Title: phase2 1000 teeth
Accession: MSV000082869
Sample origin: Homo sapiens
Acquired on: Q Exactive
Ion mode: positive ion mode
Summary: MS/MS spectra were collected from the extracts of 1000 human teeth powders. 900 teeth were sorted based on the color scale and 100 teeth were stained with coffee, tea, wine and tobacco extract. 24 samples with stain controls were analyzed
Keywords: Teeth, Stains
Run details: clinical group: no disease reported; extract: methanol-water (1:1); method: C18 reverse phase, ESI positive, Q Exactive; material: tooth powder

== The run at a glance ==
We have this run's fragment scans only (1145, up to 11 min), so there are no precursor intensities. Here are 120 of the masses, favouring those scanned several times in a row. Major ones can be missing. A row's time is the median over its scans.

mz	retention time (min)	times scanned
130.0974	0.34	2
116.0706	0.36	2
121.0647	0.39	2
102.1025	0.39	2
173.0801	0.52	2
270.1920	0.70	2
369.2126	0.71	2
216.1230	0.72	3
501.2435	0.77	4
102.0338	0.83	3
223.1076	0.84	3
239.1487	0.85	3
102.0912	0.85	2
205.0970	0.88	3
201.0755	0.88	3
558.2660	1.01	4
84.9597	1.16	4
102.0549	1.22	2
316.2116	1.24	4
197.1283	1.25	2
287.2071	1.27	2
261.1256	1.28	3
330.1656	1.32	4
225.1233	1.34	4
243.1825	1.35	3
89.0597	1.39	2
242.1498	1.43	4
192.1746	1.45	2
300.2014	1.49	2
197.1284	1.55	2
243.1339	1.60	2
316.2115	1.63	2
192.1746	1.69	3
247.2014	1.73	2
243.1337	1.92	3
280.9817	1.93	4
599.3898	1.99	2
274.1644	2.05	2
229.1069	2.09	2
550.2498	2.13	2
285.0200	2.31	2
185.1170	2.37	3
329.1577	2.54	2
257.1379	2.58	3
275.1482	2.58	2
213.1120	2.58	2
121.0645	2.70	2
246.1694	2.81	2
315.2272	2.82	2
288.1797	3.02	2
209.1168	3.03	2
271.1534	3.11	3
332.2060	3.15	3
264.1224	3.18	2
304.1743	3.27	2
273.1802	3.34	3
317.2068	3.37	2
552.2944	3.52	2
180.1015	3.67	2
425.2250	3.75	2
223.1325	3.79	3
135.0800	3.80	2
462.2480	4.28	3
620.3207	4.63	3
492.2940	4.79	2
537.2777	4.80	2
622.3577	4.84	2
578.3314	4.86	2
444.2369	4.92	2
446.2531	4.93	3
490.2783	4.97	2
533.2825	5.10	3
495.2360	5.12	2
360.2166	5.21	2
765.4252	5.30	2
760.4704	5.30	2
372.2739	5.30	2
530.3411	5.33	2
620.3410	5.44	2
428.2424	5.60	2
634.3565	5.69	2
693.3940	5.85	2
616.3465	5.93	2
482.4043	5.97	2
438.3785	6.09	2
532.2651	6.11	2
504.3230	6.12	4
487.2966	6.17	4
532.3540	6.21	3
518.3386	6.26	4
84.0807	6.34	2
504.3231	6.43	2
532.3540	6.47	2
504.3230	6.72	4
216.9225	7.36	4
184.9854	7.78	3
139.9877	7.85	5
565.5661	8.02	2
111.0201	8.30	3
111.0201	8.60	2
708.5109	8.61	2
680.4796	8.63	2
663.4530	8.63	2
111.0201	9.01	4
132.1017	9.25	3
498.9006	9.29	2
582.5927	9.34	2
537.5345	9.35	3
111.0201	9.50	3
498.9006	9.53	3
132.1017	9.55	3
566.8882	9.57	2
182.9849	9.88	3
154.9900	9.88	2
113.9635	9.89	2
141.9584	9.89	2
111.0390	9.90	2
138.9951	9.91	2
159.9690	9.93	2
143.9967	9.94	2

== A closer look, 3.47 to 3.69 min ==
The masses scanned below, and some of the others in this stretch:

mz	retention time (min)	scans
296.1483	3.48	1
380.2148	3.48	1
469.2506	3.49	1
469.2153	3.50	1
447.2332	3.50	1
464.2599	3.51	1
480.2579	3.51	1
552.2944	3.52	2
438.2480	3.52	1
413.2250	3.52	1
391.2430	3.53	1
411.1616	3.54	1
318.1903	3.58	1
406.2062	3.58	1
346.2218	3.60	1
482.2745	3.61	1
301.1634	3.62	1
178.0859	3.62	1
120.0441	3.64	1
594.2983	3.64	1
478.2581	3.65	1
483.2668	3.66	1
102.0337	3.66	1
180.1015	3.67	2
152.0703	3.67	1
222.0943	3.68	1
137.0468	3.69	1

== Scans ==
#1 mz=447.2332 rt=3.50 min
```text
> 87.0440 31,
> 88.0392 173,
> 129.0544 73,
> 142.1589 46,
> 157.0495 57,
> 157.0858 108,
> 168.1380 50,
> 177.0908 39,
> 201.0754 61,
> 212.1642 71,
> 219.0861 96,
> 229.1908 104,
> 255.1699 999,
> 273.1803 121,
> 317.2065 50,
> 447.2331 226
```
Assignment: Tentative composition C20H35N2O9+. Confidence 0.85. Class: Carboxylic acids and derivatives. Another ion of the same compound would help confirm this.
Fragment ions:
447.2331 = C20H35N2O9+ precursor
317.2065 = C15H29N2O5+
273.1803 = C13H25N2O4+
255.1699 = C13H23N2O3+
229.1908 = C12H25N2O2+
219.0861 = C9H15O6+
212.1642 = C12H22NO2+
201.0754 = C9H13O5+
168.1380 = C10H18NO+
157.0858 = C8H13O3+
157.0495 = C7H9O4+
142.1589 = C9H20N+
129.0544 = C6H9O3+
88.0392 = C3H6NO2+

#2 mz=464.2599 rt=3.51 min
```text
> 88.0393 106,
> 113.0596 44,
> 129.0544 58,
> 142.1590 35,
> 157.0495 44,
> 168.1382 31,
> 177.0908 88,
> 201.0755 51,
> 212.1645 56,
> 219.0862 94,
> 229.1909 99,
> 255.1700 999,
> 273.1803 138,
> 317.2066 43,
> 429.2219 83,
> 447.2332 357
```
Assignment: Tentative composition C20H38N3O9+. Confidence 0.85. Class: Carboxylic acids and derivatives. Another ion of the same compound would help confirm this.
Fragment ions:
447.2332 = C20H35N2O9+ (loss of NH3)
429.2219 = C20H33N2O8+ (loss of H2O + NH3)
317.2066 = C15H29N2O5+
273.1803 = C13H25N2O4+
255.1700 = C13H23N2O3+
229.1909 = C12H25N2O2+
219.0862 = C9H15O6+
212.1645 = C12H22NO2+
201.0755 = C9H13O5+
177.0908 = C11H13O2+
157.0495 = C7H9O4+
129.0544 = C6H9O3+
113.0596 = C6H9O2+
88.0393 = C3H6NO2+

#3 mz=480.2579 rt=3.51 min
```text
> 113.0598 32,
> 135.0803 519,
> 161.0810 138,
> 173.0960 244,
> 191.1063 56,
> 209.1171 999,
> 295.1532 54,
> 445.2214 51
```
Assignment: C25H38NO8+; most likely C25H34O8 as [M+NH4]+. No structure assigned. Confidence 0.99. Class: Benzene and substituted derivatives.
Fragment ions:
445.2214 = C25H33O7+ (loss of H2O + NH3)
295.1532 = C16H23O5+
209.1171 = C12H17O3+
191.1063 = C12H15O2+
173.0960 = C12H13O+
161.0810 = C7H13O4+
135.0803 = C9H11O+

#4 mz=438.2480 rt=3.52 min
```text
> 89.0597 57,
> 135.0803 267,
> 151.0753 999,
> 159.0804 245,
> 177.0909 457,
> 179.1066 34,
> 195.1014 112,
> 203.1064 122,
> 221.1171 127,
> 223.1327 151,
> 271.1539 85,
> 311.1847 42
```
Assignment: C23H36NO7+; most likely C23H32O7 as [M+NH4]+. No structure assigned. Confidence 0.99.
Fragment ions:
311.1847 = C17H27O5+
271.1539 = C14H23O5+
223.1327 = C13H19O3+
221.1171 = C13H17O3+
203.1064 = C13H15O2+
195.1014 = C11H15O3+
177.0909 = C11H13O2+
159.0804 = C11H11O+
151.0753 = C9H11O2+
135.0803 = C9H11O+
89.0597 = C4H9O2+

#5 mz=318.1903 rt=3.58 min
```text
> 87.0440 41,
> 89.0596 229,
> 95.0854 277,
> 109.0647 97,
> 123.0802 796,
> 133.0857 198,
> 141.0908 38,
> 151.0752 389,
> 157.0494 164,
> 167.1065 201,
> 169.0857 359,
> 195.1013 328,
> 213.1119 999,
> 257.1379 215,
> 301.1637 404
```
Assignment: C15H28NO6+; most likely C15H24O6 as [M+NH4]+. No structure assigned. Confidence 0.86.
Fragment ions:
301.1637 = C15H25O6+ (loss of NH3)
257.1379 = C13H21O5+ (loss of C2H7NO)
213.1119 = C11H17O4+
169.0857 = C9H13O3+
167.1065 = C10H15O2+
157.0494 = C7H9O4+
151.0752 = C9H11O2+
133.0857 = C6H13O3+
123.0802 = C8H11O+
109.0647 = C7H9O+
95.0854 = C7H11+
89.0596 = C4H9O2+
87.0440 = C4H7O2+

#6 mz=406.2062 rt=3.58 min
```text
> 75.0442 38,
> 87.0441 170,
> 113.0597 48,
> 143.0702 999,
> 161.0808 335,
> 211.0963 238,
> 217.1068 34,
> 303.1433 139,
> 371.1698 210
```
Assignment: C18H32NO9+; most likely C18H28O9 as [M+NH4]+. No structure assigned. Confidence 0.96.
Fragment ions:
371.1698 = C18H27O8+ (loss of H2O + NH3)
303.1433 = C14H23O7+
211.0963 = C11H15O4+
161.0808 = C7H13O4+
143.0702 = C7H11O3+
113.0597 = C6H9O2+
87.0441 = C4H7O2+

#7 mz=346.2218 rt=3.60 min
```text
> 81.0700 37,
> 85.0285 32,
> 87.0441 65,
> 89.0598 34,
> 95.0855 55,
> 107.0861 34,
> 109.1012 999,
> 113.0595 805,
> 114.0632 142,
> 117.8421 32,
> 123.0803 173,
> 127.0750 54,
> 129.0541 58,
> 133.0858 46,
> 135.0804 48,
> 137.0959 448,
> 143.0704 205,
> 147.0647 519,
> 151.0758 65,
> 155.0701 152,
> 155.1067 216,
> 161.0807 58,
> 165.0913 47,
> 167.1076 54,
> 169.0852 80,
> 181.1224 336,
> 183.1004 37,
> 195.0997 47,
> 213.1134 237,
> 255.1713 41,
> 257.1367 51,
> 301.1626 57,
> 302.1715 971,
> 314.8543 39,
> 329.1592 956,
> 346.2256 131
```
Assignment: Tentative composition C17H32NO6+. Confidence 0.58.
Fragment ions:
346.2256 = C17H32NO6+ precursor
181.1224 = C11H17O2+
169.0852 = C9H13O3+
165.0913 = C10H13O2+
161.0807 = C7H13O4+
155.1067 = C9H15O2+
155.0701 = C8H11O3+
151.0758 = C9H11O2+
147.0647 = C6H11O4+
143.0704 = C7H11O3+
137.0959 = C9H13O+
135.0804 = C9H11O+
133.0858 = C6H13O3+
129.0541 = C6H9O3+
127.0750 = C7H11O2+
123.0803 = C8H11O+
113.0595 = C6H9O2+
109.1012 = C8H13+
95.0855 = C7H11+
87.0441 = C4H7O2+

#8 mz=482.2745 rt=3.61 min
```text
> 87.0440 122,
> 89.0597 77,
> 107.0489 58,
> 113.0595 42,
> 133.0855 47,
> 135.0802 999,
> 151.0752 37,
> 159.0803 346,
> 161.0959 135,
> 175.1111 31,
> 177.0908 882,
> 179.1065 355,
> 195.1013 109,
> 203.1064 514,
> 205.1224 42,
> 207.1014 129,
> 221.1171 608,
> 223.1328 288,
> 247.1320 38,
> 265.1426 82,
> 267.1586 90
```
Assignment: C25H40NO8+; most likely C25H36O8 as [M+NH4]+. No structure assigned. Confidence 0.99.
Fragment ions:
267.1586 = C15H23O4+
265.1426 = C15H21O4+
223.1328 = C13H19O3+
221.1171 = C13H17O3+
207.1014 = C12H15O3+
205.1224 = C13H17O2+
203.1064 = C13H15O2+
195.1013 = C11H15O3+
179.1065 = C11H15O2+
177.0908 = C11H13O2+
161.0959 = C11H13O+
159.0803 = C11H11O+
135.0802 = C9H11O+
133.0855 = C6H13O3+
113.0595 = C6H9O2+
107.0489 = C7H7O+
89.0597 = C4H9O2+
87.0440 = C4H7O2+

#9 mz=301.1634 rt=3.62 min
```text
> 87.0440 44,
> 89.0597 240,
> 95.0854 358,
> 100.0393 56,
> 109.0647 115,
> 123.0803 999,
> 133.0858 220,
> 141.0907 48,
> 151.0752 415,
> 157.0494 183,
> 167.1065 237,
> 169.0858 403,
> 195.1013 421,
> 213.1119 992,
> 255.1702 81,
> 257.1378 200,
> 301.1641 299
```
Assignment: Appears at about the same time as scan 5, and together they fit one molecule, C15H24O6, as [M+NH4]+ there and [M+H]+ here. From this scan alone: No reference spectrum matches. Tentative formulas, best first: C15H25O6+ 0.65. Top candidate: [M+H]+ of C15H24O6. Under C15H25O6+: fragment formulas: 257.1378 C13H21O5+, 213.1119 C11H17O4+, 195.1013 C11H15O3+, 169.0858 C9H13O3+, 167.1065 C10H15O2+, 157.0494 C7H9O4+, 151.0752 C9H11O2+, 141.0907 C8H13O2+, 133.0858 C6H13O3+, 123.0803 C8H11O+, 109.0647 C7H9O+, 95.0854 C7H11+, 89.0597 C4H9O2+, 87.0440 C4H7O2+.

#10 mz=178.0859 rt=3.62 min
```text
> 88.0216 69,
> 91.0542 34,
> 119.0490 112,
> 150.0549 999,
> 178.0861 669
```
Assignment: C10H12NO2+; most likely C10H11NO2 as [M+H]+. No structure assigned. Confidence 0.90.
Fragment ions:
178.0861 = C10H12NO2+ precursor
150.0549 = C8H8NO2+ (loss of C2H4)
119.0490 = C8H7O+ (loss of C2H5NO)
Chance of each structure for C10H11NO2 [M+H]+:
4-(azetidin-1-yl)benzoic acid, O=C(O)c1ccc(N2CCC2)cc1 (0.05)
1,2,3,4-tetrahydroquinoline-6-carboxylic acid, O=C(O)c1ccc2c(c1)CCCN2 (0.05)
none of these (0.90)

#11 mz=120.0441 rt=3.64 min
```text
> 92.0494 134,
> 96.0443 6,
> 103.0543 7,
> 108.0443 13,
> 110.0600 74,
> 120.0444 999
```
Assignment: C7H6NO+; most likely C7H5NO as [M+H]+. No structure assigned. Confidence 0.97.
Fragment ions:
120.0444 = C7H6NO+ precursor
92.0494 = C6H6N+ (loss of CO)
Chance of each structure for C7H5NO [M+H]+:
Anthranil, c1ccc2nocc2c1 (0.32)
2-Hydroxybenzonitrile, N#Cc1ccccc1O (0.04)
none of these (0.64)

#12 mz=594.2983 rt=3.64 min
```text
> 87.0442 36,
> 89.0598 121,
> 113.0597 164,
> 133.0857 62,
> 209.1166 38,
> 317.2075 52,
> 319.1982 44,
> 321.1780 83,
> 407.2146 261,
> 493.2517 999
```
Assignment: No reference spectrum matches. Formula: undetermined. Fragments with one fitting formula: 133.0857 C6H13O3+, 113.0597 C6H9O2+, 89.0598 C4H9O2+.

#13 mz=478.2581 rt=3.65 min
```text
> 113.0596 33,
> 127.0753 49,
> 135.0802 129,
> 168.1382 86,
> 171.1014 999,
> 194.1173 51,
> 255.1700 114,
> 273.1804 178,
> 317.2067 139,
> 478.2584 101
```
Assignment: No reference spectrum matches. Formula: undetermined. Fragments with one fitting formula: 171.1014 C9H15O3+, 168.1382 C10H18NO+, 135.0802 C9H11O+.

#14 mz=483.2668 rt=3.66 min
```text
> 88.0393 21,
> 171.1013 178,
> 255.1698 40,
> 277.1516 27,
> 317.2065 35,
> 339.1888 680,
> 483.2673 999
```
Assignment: C22H40N2NaO8+; most likely C22H40N2O8 as [M+Na]+. No structure assigned. Confidence 0.90. Class: Carboxylic acids and derivatives.
Fragment ions:
483.2673 = C22H40N2NaO8+ precursor
339.1888 = C15H28N2NaO5+
317.2065 = C15H29N2O5+
277.1516 = C13H22N2NaO3+
255.1698 = C13H23N2O3+
171.1013 = C9H15O3+

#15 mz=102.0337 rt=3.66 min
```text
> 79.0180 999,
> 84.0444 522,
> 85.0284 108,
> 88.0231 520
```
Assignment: Ion formula C7H4N+; adduct and structure open. Another ion of the same compound would help confirm this. Some main peaks are unassigned, so the spectrum may be mixed.

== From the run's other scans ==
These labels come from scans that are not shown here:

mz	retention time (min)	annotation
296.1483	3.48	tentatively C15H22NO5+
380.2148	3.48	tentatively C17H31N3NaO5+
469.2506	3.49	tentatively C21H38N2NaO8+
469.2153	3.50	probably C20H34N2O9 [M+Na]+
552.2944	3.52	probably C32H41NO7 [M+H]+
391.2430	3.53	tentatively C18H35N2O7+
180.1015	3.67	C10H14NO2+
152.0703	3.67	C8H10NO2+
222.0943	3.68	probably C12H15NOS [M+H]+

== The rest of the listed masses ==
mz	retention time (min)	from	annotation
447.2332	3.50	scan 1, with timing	probably [M+H]+ of the molecule that gives 469.2153 (C20H34N2O9)
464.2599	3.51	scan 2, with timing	probably [M+NH4]+ of the molecule that gives 469.2153 (C20H34N2O9)
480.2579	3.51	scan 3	probably C25H34O8 [M+NH4]+
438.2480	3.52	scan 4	probably C23H32O7 [M+NH4]+
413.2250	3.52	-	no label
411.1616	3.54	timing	probably [M+Na]+ of the molecule that gives 406.2062 (C18H28O9)
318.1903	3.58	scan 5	probably C15H24O6 [M+NH4]+
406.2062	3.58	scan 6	probably C18H28O9 [M+NH4]+
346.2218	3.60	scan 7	tentatively C17H32NO6+
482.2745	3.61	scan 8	probably C25H36O8 [M+NH4]+
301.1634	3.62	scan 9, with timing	probably [M+H]+ of the molecule that gives 318.1903 (C15H24O6)
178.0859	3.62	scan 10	probably C10H11NO2 [M+H]+
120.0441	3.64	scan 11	probably C7H5NO [M+H]+
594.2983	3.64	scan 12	no label
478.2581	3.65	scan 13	no label
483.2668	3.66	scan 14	probably C22H40N2O8 [M+Na]+
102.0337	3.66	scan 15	probably C7H4N+ (the spectrum may be mixed)
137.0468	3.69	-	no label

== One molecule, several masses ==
- At 3.50 min, 3 masses probably come from one molecule, C20H34N2O9: 469.2153 [M+Na]+, 447.2332 [M+H]+ and 464.2599 [M+NH4]+.
- At 3.58 min, 2 masses probably come from one molecule, C15H24O6: 318.1903 [M+NH4]+ and 301.1634 [M+H]+.
- At 3.58 min, 2 masses probably come from one molecule, C18H28O9: 406.2062 [M+NH4]+ and 411.1616 [M+Na]+.